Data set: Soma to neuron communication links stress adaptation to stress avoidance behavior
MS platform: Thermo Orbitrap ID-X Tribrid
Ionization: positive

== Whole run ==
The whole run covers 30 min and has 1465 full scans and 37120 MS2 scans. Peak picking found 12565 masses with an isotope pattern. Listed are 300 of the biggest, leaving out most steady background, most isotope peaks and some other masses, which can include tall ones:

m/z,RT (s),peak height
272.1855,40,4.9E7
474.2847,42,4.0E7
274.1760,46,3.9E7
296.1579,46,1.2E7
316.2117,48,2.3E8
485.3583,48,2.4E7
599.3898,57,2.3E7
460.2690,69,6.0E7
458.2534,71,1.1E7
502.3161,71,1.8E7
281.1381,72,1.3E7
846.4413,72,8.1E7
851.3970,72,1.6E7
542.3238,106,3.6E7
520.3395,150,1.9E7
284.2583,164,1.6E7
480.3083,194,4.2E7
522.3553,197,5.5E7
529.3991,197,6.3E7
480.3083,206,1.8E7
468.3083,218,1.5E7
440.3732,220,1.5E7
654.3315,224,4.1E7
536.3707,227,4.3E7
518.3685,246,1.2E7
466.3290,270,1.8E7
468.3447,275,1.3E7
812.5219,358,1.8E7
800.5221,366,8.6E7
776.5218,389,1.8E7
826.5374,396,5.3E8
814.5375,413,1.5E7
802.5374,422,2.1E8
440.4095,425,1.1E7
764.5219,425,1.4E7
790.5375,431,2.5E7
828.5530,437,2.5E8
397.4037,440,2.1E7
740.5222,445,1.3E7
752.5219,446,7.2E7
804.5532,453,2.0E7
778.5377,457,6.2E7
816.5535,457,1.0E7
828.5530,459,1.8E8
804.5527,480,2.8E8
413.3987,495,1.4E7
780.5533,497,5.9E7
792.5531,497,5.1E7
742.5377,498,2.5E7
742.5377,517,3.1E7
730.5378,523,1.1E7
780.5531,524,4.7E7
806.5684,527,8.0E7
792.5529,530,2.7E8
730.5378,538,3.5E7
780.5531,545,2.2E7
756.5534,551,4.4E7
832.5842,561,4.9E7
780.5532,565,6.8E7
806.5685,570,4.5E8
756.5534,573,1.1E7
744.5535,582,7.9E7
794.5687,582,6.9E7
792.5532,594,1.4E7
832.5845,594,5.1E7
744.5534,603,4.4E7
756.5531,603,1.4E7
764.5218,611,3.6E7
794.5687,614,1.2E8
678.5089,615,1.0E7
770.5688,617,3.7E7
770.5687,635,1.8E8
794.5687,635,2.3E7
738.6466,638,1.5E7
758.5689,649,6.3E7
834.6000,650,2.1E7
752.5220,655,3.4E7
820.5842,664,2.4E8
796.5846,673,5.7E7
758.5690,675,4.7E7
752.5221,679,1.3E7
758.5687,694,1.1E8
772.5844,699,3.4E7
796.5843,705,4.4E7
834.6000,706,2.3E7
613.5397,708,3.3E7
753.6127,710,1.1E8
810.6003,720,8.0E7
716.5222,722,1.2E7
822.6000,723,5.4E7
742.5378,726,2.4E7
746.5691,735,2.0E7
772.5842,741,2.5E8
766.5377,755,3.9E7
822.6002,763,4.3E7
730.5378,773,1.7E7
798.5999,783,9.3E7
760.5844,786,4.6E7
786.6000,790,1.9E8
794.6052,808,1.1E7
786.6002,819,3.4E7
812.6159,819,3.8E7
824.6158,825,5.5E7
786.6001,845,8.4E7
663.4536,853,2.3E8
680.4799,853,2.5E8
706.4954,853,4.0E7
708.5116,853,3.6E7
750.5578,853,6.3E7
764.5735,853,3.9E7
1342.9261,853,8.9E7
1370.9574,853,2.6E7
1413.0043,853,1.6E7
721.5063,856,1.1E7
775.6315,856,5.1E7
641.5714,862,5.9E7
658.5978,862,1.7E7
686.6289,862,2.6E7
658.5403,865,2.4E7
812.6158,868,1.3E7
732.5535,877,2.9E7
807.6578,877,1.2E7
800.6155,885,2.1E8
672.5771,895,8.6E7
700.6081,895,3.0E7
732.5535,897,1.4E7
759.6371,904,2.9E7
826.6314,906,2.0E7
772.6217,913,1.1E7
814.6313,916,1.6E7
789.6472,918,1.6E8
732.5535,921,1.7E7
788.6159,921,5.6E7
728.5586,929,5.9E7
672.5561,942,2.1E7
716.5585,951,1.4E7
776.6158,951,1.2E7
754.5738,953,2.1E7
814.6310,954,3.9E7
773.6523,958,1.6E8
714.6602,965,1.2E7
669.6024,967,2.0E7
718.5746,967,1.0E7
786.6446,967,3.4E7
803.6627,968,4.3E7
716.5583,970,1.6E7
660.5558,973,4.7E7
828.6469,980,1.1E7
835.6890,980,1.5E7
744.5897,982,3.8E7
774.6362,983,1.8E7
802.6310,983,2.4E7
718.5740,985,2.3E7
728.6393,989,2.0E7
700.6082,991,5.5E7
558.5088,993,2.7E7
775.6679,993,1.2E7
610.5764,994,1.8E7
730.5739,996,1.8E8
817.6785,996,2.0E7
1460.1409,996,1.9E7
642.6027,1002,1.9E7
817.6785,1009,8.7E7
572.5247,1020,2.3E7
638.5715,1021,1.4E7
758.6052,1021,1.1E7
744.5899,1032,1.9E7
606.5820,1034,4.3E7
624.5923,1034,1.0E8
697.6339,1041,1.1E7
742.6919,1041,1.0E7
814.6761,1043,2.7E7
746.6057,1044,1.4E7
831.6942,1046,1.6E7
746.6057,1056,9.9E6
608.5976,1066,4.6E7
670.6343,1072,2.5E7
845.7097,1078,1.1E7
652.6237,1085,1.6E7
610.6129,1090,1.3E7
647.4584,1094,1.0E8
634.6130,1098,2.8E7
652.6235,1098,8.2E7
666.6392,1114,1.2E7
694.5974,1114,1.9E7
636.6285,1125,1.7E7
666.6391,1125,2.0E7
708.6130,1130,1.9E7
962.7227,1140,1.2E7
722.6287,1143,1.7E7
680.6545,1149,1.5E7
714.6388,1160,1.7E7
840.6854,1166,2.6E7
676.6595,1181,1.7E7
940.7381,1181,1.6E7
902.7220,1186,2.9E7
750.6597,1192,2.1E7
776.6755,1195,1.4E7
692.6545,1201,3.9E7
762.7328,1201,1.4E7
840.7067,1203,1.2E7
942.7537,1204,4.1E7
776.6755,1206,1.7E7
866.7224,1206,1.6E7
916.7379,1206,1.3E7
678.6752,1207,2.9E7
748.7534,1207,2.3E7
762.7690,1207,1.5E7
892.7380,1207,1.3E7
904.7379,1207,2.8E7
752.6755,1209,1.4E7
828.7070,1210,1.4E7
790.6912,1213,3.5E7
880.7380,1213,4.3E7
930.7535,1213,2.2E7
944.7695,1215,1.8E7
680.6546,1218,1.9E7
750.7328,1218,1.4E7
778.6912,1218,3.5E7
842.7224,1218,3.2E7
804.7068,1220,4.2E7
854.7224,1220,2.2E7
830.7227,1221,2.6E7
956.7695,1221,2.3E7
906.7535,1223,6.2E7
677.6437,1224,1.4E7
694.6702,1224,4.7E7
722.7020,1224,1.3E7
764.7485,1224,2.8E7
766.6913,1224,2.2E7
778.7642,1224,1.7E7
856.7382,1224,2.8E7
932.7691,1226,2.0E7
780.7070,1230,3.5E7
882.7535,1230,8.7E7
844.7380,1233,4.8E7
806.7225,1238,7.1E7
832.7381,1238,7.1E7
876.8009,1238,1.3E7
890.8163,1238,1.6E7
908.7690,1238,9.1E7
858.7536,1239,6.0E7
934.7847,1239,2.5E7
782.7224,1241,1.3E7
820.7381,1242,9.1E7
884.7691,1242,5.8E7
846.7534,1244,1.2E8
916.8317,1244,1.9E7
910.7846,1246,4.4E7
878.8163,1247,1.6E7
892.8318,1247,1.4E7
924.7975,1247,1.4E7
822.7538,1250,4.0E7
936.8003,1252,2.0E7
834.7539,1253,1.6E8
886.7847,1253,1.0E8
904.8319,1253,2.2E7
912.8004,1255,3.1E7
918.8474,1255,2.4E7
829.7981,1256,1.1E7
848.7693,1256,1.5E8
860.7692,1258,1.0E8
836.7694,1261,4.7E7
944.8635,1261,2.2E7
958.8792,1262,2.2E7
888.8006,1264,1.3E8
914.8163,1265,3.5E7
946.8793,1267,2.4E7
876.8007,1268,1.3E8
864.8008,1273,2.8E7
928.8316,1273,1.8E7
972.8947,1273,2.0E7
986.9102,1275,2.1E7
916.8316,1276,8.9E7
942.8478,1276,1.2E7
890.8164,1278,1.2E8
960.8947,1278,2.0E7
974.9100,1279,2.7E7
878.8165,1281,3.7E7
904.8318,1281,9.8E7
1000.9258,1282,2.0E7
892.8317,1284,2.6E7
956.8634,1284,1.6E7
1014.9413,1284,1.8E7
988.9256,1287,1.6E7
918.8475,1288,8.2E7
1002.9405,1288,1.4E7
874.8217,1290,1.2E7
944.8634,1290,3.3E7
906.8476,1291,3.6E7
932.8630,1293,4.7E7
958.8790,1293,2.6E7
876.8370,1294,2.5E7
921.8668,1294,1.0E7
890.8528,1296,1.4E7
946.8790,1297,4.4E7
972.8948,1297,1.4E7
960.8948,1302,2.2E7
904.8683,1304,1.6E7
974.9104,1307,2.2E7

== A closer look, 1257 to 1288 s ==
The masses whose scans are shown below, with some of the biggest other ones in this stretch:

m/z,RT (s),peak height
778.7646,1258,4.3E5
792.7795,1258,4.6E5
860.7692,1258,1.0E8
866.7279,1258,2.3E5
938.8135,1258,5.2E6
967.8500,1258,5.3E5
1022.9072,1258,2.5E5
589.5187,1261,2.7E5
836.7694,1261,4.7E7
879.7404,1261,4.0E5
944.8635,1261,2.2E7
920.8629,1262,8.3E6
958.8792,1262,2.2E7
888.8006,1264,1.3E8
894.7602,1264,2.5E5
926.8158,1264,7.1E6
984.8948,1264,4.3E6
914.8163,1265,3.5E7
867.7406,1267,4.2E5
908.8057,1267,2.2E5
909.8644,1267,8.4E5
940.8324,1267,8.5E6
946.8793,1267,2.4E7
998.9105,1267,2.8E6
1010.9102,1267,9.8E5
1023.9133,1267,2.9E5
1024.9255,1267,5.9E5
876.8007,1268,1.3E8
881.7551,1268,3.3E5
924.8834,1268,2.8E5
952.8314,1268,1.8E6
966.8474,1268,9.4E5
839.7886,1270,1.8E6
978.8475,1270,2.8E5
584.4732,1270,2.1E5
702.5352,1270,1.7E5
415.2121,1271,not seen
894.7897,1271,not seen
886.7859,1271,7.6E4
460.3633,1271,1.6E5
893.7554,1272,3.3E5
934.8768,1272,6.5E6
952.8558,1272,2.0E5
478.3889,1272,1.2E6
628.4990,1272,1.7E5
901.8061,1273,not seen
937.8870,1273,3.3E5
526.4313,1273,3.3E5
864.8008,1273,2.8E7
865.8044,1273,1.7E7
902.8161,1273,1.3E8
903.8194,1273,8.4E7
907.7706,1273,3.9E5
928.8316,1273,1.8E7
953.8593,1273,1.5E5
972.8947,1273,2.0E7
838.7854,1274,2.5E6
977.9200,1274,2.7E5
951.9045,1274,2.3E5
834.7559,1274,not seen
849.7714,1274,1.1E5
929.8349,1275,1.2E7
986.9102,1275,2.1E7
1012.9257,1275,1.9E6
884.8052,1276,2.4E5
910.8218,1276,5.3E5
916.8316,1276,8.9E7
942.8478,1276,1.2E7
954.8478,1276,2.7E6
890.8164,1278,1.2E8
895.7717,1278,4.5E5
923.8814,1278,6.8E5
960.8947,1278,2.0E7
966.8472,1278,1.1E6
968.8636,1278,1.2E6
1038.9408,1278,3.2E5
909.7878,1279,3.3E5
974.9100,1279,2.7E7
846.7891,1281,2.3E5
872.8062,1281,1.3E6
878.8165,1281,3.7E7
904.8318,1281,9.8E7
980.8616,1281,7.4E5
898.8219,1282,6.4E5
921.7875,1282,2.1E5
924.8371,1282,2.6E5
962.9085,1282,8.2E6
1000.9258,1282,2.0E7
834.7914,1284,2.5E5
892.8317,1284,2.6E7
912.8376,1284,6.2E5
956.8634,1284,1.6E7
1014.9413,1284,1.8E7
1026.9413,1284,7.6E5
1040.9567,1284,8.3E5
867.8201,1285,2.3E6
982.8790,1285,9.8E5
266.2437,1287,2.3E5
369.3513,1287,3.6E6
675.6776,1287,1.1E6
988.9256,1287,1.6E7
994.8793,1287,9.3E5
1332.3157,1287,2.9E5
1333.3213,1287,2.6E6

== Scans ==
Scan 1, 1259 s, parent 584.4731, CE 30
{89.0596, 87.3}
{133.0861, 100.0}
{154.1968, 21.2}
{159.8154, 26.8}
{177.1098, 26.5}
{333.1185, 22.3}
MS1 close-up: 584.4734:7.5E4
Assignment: [M+NH4]+ of C30H62O9; a weak lead is CCCCCCCCCCCCCCOCCOCCOCCOCCOCCOCCOCCOCCO or something close to it. This scan alone may not settle the call. (p = 0.50).
Peak formulas, by exact mass: 89.0596 C4H9O2+; 133.0861 C6H13O3+
Ranked candidates for C30H62O9 [M+NH4]+: 30% CCCCCCCCCCCCCCOCCOCCOCCOCCOCCOCCOCCOCCO; 3% CCCCCCCCOCCOCCOCCOCCOCCOCCOCCOCCOCCCCCC; 3% CCCCCCCOCCOCCOCCOCCOCCOCCOCCOCCOCCCCCCC; 64% none of these

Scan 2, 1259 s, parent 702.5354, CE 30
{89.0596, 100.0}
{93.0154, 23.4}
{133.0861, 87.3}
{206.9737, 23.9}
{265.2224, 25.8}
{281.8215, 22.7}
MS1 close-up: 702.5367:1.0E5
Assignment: Ion C35H76NO12+, likely [M+NH4]+ of C35H72O12; structure open. (p = 0.74).
Peak formulas, by exact mass: 89.0596 C4H9O2+; 133.0861 C6H13O3+
Ranked candidates for C35H72O12 [M+NH4]+: 12% CCCCCCCCCCCCCOCCOCCOCCOCCOCCOCCOCCOCCOCCOCCOCCO; 88% none of these

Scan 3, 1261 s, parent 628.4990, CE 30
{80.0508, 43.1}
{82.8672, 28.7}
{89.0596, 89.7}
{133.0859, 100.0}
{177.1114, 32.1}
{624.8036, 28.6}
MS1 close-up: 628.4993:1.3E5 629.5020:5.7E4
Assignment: [M+NH4]+ of C32H66O10; a weak lead is CCCCCCCCCCCCCCOCCOCCOCCOCCOCCOCCOCCOCCOCCO or something close to it. (p = 0.62).
Peak formulas, by exact mass: 89.0596 C4H9O2+; 133.0859 C6H13O3+; 177.1114 C8H17O4+

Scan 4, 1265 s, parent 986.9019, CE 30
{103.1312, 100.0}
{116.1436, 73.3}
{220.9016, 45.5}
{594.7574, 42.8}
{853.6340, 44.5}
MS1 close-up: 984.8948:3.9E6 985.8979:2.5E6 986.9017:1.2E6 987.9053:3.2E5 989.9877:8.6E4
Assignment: Best ion formula, uncertain: C63H118NO6+. What was isolated is the M+2 isotope of that ion.

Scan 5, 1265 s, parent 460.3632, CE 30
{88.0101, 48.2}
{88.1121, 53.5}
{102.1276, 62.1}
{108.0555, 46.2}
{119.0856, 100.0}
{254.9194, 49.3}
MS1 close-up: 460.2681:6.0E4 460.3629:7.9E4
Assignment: Composition C25H50NO6+; not identified further. This scan alone may not settle the call. (p = 0.95).
Peak formulas, by exact mass: 119.0856 C9H11+

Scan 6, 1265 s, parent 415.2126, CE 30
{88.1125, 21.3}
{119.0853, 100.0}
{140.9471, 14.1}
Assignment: Best ion formula, uncertain: C24H31O6+. This scan alone may not settle the call. (p = 0.81).
Peak formulas, by exact mass: 119.0853 C9H11+
Ranked candidates: 18% Schizandrin, COc1cc2c(c(OC)c1OC)-c1c(cc(OC)c(OC)c1OC)CC(C)(O)C(C)C2 as [M+H-H2O]+; 4% Dimethyldibenzylidene sorbitol, Cc1ccc(C2OC3COC(c4ccc(C)c(C)c4)OC3C(C(O)CO)O2)cc1C as [M+H]+; 78% none of these

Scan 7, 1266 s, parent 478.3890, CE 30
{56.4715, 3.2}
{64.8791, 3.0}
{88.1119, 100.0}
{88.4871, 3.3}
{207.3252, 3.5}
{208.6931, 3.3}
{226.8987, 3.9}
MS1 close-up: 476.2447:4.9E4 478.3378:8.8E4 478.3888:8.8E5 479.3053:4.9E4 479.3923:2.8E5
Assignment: Composition C29H52NO4+; not identified further. This scan alone may not settle the call. (p = 0.92).
Peak formulas, by exact mass: 88.1119 C5H14N+

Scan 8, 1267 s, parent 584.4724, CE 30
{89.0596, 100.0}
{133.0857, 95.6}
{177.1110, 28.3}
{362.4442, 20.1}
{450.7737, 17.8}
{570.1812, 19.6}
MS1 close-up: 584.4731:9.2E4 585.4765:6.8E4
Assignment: Fragments with one fitting formula: 133.0857 C6H13O3+, 89.0596 C4H9O2+. Possible markers: 133.0857 (polyethylene glycol unit), 89.0596 (polyethylene glycol unit). No formula scored well. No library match.

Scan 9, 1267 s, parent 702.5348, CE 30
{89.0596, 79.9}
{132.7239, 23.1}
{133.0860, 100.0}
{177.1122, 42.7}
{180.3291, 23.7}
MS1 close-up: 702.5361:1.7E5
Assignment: Ion C35H76NO12+, likely [M+NH4]+ of C35H72O12; structure open. (p = 0.81).
Peak formulas, by exact mass: 89.0596 C4H9O2+; 133.0860 C6H13O3+; 177.1122 C8H17O4+
Ranked candidates for C35H72O12 [M+NH4]+: 49% CCCCCCCCCCCCCOCCOCCOCCOCCOCCOCCOCCOCCOCCOCCOCCO; 3% CC(C)CCCCCCCCCCOCCOCCOCCOCCOCCOCCOCCOCCOCCOCCOCCO; 48% none of these

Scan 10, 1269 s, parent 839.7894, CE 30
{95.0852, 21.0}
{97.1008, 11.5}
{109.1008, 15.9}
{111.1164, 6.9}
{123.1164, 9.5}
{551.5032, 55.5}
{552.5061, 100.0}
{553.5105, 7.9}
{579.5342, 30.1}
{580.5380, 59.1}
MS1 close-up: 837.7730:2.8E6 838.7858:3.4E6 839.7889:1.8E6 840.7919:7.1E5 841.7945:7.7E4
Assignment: Best ion formula, uncertain: C52H104NO6+. What was isolated is the M+1 isotope of that ion.

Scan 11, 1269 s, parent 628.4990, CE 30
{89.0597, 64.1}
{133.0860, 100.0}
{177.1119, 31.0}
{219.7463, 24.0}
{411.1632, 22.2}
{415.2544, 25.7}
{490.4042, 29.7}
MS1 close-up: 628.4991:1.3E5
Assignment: [M+NH4]+ of C32H66O10; a weak lead is CCCCCCCCCCCCCCOCCOCCOCCOCCOCCOCCOCCOCCOCCO or something close to it. (p = 0.63).
Peak formulas, by exact mass: 89.0597 C4H9O2+; 133.0860 C6H13O3+; 177.1119 C8H17O4+

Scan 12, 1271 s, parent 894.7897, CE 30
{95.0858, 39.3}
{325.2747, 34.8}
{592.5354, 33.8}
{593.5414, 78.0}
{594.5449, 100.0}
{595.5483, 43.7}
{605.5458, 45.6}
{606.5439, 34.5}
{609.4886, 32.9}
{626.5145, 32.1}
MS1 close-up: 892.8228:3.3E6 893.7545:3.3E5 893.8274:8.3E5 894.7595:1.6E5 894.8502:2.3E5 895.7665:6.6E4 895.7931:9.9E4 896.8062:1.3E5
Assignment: Best ion formula, uncertain: C58H104NO5+.

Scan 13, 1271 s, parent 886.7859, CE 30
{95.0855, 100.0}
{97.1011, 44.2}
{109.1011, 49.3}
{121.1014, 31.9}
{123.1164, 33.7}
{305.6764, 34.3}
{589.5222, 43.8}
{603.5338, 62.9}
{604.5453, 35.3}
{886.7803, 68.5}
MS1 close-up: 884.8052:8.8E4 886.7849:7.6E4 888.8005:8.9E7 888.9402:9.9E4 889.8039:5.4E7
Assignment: Ion C56H104NO6+, likely [M+NH4]+ of C56H100O6; structure open. (p = 0.96). Class: Glycerolipids.
Peak formulas, by exact mass: 95.0855 C7H11+; 97.1011 C7H13+; 109.1011 C8H13+; 121.1014 C9H13+; 123.1164 C9H15+; 603.5338 C39H71O4+; 886.7803 C56H104NO6+ (precursor)

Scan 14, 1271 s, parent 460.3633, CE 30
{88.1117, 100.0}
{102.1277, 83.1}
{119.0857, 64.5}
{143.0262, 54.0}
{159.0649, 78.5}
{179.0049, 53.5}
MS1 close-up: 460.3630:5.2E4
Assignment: Composition C25H50NO6+; not identified further. (p = 0.96).
Peak formulas, by exact mass: 119.0857 C9H11+; 159.0649 C7H11O4+

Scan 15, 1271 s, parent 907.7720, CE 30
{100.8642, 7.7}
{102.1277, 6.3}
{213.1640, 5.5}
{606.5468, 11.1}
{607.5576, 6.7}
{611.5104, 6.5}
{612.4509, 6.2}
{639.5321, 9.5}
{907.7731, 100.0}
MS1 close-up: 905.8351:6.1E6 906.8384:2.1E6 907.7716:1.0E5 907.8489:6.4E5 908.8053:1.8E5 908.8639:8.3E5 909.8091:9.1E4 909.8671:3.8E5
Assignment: Composition C57H104NaO6+; not identified further. This scan alone may not settle the call. The spectrum may be mixed.

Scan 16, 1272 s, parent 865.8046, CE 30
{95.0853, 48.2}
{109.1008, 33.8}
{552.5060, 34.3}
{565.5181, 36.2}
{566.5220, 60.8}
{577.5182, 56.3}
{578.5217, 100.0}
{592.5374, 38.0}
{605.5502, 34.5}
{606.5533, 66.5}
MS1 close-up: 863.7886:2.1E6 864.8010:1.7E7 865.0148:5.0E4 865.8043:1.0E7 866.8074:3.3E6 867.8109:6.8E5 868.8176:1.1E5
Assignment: Composition C54H106NO6+; not identified further. What was isolated is the M+1 isotope of that ion.

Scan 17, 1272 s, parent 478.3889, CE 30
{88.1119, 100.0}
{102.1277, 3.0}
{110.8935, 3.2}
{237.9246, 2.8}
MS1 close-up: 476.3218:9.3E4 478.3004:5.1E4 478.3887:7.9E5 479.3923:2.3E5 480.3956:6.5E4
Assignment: Composition C29H52NO4+; not identified further. (p = 0.95).
Peak formulas, by exact mass: 88.1119 C5H14N+

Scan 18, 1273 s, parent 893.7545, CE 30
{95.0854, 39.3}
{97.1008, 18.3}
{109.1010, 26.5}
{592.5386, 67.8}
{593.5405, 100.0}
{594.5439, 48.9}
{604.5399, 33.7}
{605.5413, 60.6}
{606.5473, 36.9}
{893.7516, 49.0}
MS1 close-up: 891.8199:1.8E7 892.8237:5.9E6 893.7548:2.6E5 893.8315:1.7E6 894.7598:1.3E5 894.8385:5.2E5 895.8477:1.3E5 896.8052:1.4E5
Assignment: Best ion formula, uncertain: C56H102NaO6+. The spectrum may be mixed.

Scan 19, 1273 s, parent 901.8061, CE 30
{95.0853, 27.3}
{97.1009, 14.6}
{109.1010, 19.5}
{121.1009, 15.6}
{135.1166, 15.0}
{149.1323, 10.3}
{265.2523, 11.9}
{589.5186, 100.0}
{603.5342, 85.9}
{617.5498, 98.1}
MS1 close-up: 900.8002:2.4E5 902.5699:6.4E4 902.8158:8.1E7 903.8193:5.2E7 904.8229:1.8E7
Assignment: Best ion formula, uncertain: C57H106NO6+.

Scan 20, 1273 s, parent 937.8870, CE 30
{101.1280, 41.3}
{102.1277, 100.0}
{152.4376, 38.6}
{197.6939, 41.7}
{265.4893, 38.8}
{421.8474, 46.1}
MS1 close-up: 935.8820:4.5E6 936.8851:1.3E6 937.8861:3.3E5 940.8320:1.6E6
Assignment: Composition C58H117N2O6+; not identified further. This ion alone may not settle the call. Some main peaks are unassigned, so the spectrum may be mixed.

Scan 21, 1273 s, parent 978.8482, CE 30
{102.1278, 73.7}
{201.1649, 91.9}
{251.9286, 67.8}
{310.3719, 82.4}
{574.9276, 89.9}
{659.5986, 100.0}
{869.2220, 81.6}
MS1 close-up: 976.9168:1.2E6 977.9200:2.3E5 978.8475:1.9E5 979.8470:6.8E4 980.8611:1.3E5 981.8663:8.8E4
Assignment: Best ion formula, uncertain: C63H112NO6+. Some main peaks are unassigned, so the spectrum may be mixed.

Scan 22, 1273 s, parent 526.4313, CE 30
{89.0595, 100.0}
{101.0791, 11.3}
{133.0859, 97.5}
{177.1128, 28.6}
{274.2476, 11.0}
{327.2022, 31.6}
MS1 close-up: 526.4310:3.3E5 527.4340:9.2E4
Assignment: Ion C27H60NO8+, likely [M+NH4]+ of C27H56O8; structure open. (p = 0.98). Class: Organooxygen compounds.
Ranked candidates for C27H56O8 [M+NH4]+: 19% CCCCCCCCCCCCCOCCOCCOCCOCCOCCOCCOCCO; 10% CCCCCCCCCCCC(C)OCCOCCOCCOCCOCCOCCOCCO (in silico); 71% none of these

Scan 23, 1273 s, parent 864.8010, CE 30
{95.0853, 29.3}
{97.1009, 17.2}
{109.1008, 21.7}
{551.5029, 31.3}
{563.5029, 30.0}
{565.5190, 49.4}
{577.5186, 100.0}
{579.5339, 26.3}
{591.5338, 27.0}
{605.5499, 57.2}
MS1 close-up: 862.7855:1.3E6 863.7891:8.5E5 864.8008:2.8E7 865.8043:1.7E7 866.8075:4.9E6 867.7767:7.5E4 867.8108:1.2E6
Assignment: triacylglycerol; TG 51:1; C54H102O6; [M+NH4]+.
Peak formulas, by exact mass: 95.0853 C7H11+; 97.1009 C7H13+; 109.1008 C8H13+; 551.5029 C35H67O4+; 563.5029 C36H67O4+; 565.5190 C36H69O4+; 577.5186 C37H69O4+; 579.5339 C37H71O4+; 591.5338 C38H71O4+; 605.5499 C39H73O4+

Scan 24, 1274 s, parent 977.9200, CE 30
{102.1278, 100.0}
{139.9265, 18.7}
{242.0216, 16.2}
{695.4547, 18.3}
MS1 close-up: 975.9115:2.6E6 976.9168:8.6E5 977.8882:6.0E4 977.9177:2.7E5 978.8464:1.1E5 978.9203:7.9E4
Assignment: Best ion formula, uncertain: C61H121N2O6+. This ion alone may not settle the call. (p = 0.70).
Peak formulas, by exact mass: 102.1278 C6H16N+

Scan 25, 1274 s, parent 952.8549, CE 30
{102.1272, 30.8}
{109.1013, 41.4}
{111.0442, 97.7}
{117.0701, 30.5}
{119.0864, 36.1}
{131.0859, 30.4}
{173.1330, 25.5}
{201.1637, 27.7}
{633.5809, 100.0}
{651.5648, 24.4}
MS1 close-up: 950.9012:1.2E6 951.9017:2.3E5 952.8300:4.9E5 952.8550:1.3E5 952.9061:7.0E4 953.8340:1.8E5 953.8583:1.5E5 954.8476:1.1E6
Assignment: Fragments with one fitting formula: 111.0442 C6H7O2+, 109.1013 C8H13+, 102.1272 C6H16N+. No formula scored well. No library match. The spectrum may be mixed.

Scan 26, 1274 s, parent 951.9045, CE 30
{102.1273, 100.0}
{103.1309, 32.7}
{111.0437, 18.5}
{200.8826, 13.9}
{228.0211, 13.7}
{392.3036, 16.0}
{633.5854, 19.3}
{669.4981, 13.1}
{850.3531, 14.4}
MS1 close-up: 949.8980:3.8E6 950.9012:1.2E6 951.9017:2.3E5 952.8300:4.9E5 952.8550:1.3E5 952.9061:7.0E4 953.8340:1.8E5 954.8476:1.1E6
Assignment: Fragments with one fitting formula: 111.0437 C6H7O2+, 102.1273 C6H16N+. No formula scored well. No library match.

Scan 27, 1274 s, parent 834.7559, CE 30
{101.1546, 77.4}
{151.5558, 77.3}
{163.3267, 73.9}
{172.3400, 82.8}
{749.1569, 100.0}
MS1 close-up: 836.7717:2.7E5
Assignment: Best ion formula, uncertain: C52H100NO6+. This scan alone may not settle the call. Some main peaks are unassigned, so the spectrum may be mixed.

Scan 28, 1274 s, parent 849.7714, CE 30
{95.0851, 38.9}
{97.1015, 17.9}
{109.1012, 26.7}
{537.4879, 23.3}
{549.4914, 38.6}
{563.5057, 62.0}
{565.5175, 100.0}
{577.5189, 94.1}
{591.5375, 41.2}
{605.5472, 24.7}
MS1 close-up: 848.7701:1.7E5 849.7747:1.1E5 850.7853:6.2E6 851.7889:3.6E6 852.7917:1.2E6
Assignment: Best ion formula, uncertain: C53H102NO6+.

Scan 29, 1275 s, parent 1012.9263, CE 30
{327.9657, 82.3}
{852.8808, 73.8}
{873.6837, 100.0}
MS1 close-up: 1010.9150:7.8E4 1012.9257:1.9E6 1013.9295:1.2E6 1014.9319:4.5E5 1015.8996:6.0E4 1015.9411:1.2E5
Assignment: Best ion formula, uncertain: C65H122NO6+. Some main peaks are unassigned, so the spectrum may be mixed.

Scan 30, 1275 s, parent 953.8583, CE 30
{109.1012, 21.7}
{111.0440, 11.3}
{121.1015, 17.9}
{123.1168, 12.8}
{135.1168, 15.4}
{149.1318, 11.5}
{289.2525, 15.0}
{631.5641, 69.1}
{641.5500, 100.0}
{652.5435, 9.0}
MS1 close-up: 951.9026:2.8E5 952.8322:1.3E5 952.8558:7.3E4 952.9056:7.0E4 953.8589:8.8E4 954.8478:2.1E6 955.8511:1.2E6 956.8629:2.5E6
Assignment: Fragments with one fitting formula: 149.1318 C11H17+, 135.1168 C10H15+, 123.1168 C9H15+, 111.0440 C6H7O2+, 109.1012 C8H13+. No formula scored well. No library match.

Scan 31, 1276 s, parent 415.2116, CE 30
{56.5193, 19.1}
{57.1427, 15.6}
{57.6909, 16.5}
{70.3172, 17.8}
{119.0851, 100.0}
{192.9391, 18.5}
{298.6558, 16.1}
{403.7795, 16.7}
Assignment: Best ion formula, uncertain: C24H31O6+. Some main peaks are unassigned, so the spectrum may be mixed.

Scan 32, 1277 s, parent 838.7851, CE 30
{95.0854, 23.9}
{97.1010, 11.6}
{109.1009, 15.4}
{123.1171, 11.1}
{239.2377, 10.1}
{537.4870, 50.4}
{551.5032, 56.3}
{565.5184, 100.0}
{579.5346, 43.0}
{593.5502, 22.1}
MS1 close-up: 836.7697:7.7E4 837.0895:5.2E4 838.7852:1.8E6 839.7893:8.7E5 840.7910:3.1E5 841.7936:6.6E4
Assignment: Level 3: TG 49:0 | C52H100O6 | [M+NH4]+.
Peak formulas, by exact mass: 95.0854 C7H11+; 97.1010 C7H13+; 109.1009 C8H13+; 123.1171 C9H15+; 537.4870 C34H65O4+; 551.5032 C35H67O4+; 565.5184 C36H69O4+; 579.5346 C37H71O4+; 593.5502 C38H73O4+

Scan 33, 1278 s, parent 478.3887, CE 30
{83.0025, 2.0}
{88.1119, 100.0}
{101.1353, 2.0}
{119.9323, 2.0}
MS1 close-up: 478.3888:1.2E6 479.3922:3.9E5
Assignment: Composition C29H52NO4+; not identified further. (p = 0.94). Class: Steroids and steroid derivatives.
Peak formulas, by exact mass: 88.1119 C5H14N+

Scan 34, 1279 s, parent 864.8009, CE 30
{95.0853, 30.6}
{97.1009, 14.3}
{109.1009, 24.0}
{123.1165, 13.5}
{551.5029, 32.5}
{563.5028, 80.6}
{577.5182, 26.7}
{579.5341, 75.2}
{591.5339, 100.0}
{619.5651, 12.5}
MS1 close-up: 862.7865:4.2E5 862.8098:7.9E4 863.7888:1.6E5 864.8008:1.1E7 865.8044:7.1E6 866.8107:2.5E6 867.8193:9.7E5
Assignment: Level 3: TG 51:1 | C54H102O6 | [M+NH4]+. Sum composition; the individual chains are not resolved.
Peak formulas, by exact mass: 95.0853 C7H11+; 97.1009 C7H13+; 109.1009 C8H13+; 123.1165 C9H15+; 551.5029 C35H67O4+; 563.5028 C36H67O4+; 577.5182 C37H69O4+; 579.5341 C37H71O4+; 591.5339 C38H71O4+; 619.5651 C40H75O4+

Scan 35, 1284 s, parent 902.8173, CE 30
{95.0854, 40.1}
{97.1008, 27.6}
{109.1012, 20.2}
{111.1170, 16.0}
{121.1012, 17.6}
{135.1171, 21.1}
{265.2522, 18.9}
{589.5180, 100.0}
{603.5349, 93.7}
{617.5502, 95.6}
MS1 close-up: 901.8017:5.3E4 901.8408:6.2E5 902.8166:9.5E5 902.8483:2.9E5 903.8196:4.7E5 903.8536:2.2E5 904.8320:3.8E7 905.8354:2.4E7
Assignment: Level 3: TG 54:3 | C57H104O6 | [M+NH4]+.
Peak formulas, by exact mass: 95.0854 C7H11+; 97.1008 C7H13+; 109.1012 C8H13+; 111.1170 C8H15+; 121.1012 C9H13+; 135.1171 C10H15+; 265.2522 C18H33O+; 589.5180 C38H69O4+; 603.5349 C39H71O4+; 617.5502 C40H73O4+

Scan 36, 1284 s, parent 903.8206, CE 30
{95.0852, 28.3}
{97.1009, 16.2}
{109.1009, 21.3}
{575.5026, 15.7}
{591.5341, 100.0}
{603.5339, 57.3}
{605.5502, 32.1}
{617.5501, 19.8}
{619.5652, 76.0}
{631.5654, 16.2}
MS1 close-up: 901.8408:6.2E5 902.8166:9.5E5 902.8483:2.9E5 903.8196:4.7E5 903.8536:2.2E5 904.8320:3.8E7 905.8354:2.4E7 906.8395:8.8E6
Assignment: Best ion formula, uncertain: C57H108NO6+.

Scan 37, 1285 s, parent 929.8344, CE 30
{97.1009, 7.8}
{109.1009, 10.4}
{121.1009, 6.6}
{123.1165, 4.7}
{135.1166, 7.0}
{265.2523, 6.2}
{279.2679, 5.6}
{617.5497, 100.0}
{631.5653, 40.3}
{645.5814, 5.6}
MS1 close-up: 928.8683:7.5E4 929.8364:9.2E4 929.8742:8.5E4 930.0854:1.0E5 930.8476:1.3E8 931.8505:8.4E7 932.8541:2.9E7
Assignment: Best ion formula, uncertain: C59H110NO6+. The spectrum may be mixed.

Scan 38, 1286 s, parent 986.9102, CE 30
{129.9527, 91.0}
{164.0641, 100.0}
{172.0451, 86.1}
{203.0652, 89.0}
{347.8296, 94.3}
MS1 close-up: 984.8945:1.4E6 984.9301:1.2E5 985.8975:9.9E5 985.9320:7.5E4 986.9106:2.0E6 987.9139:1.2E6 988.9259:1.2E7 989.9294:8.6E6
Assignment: Best ion formula, uncertain: C63H120NO6+. Some main peaks are unassigned, so the spectrum may be mixed.

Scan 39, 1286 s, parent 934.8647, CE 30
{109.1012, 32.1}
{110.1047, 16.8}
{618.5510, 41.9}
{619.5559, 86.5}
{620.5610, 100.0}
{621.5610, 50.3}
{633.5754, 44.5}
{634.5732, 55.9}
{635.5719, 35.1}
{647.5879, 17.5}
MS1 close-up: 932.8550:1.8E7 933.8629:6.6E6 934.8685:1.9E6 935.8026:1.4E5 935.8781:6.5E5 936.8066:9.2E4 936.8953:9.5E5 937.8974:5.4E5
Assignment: Fragments with one fitting formula: 109.1012 C8H13+. No formula scored well. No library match.

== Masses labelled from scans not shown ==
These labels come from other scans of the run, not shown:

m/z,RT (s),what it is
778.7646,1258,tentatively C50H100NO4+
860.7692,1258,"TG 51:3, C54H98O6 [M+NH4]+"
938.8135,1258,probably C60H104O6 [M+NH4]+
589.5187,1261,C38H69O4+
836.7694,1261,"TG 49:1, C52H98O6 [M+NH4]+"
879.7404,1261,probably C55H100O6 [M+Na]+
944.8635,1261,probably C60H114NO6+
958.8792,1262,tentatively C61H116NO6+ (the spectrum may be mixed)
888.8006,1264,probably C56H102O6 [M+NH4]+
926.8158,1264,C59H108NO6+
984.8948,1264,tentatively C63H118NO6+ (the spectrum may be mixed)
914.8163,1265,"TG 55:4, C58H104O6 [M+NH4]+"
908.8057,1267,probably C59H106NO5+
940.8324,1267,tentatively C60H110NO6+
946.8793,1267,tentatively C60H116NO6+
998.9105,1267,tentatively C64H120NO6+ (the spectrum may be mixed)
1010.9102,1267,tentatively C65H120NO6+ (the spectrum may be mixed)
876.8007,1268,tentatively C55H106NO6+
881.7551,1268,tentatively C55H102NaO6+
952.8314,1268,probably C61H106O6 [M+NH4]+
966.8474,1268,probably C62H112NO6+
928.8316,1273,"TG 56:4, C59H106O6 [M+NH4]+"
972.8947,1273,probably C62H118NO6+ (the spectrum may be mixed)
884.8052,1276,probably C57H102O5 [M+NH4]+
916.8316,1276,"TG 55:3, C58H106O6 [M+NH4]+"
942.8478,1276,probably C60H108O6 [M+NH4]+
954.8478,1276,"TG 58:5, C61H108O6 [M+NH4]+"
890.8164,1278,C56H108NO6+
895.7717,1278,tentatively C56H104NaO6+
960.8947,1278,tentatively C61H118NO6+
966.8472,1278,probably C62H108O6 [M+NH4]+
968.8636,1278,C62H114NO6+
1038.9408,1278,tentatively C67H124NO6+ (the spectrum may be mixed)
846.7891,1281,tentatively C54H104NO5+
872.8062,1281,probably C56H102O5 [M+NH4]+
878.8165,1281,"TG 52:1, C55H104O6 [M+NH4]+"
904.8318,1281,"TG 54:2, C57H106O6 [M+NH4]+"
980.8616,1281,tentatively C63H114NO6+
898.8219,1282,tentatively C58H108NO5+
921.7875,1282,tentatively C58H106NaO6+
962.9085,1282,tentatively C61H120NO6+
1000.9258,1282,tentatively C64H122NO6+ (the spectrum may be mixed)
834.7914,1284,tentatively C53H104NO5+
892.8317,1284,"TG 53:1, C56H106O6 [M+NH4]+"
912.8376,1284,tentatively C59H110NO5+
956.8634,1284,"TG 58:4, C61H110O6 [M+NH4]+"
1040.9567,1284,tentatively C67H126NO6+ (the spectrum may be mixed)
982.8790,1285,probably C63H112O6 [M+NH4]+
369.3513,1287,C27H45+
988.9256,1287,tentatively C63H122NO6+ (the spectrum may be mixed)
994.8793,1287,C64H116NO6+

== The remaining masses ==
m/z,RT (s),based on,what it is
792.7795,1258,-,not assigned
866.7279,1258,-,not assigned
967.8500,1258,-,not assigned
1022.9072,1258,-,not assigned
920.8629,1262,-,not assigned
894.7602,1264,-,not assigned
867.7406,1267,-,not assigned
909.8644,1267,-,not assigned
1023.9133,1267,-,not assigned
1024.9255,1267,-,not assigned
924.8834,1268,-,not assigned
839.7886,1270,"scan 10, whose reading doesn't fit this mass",not assigned
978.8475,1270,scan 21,tentatively C63H112NO6+ (the spectrum may be mixed)
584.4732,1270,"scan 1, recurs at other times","tentatively CCCCCCCCCCCCCCOCCOCCOCCOCCOCCOCCOCCOCCO or an isomer, C30H62O9 [M+NH4]+, usually a lab contaminant (perhaps background, or a peak's tail)"
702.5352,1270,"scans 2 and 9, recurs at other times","probably C35H72O12 [M+NH4]+ (perhaps background, or a peak's tail)"
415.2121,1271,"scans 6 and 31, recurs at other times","tentatively C24H31O6+ (not in the survey scan, so doubtful) (perhaps background, or a peak's tail)"
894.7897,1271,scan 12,"tentatively C58H104NO5+ (not in the survey scan, so doubtful)"
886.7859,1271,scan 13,probably C56H100O6 [M+NH4]+
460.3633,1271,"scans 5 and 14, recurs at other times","probably C25H50NO6+ (perhaps background, or a peak's tail)"
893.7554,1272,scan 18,tentatively C56H102NaO6+ (the spectrum may be mixed)
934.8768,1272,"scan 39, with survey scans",probably an isotope peak of 932.8631
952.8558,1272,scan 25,not assigned
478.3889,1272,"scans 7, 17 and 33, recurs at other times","probably C29H52NO4+ (perhaps background, or a peak's tail)"
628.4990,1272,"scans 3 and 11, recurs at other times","tentatively CCCCCCCCCCCCCCOCCOCCOCCOCCOCCOCCOCCOCCOCCO or an isomer, C32H66O10 [M+NH4]+, usually a lab contaminant (perhaps background, or a peak's tail)"
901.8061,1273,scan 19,"perhaps an isotope peak of C57H106NO6+ (not in the survey scan, so doubtful)"
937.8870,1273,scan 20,probably C58H117N2O6+ (the spectrum may be mixed)
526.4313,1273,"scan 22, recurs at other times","probably C27H56O8 [M+NH4]+ (perhaps background, or a peak's tail)"
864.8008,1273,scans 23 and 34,"TG 51:1, C54H102O6 [M+NH4]+"
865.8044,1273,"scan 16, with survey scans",probably an isotope peak of 864.8008
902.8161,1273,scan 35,"TG 54:3, C57H104O6 [M+NH4]+"
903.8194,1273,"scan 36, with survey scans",probably an isotope peak of 902.8161
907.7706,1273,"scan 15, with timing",probably [M+Na]+ of the molecule that gives 902.8161 (TG 54:3)
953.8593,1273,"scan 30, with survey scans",probably an isotope peak of 952.8558
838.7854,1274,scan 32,"TG 49:0, C52H100O6 [M+NH4]+"
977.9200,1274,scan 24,tentatively C61H121N2O6+
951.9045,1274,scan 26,not assigned
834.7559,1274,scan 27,"tentatively C52H100NO6+ (the spectrum may be mixed) (not in the survey scan, so doubtful)"
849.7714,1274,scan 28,perhaps an isotope peak of C53H102NO6+
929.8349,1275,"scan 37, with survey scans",probably an isotope peak of 928.8316
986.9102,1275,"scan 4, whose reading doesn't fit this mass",not assigned
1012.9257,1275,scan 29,tentatively C65H122NO6+ (the spectrum may be mixed)
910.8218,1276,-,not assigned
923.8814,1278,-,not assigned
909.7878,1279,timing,probably [M+Na]+ of the molecule that gives 904.8318 (TG 54:2)
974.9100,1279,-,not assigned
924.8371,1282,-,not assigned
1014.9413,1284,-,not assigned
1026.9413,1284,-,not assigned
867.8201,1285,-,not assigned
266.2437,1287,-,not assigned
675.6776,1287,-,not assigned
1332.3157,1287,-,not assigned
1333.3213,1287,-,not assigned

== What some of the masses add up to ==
- At 1273 s, 2 masses probably come from one molecule, TG 54:3 (C57H104O6): 902.8161 [M+NH4]+ and 907.7706 [M+Na]+.
- At 1281 s, 2 masses probably come from one molecule, TG 54:2 (C57H106O6): 904.8318 [M+NH4]+ and 909.7878 [M+Na]+.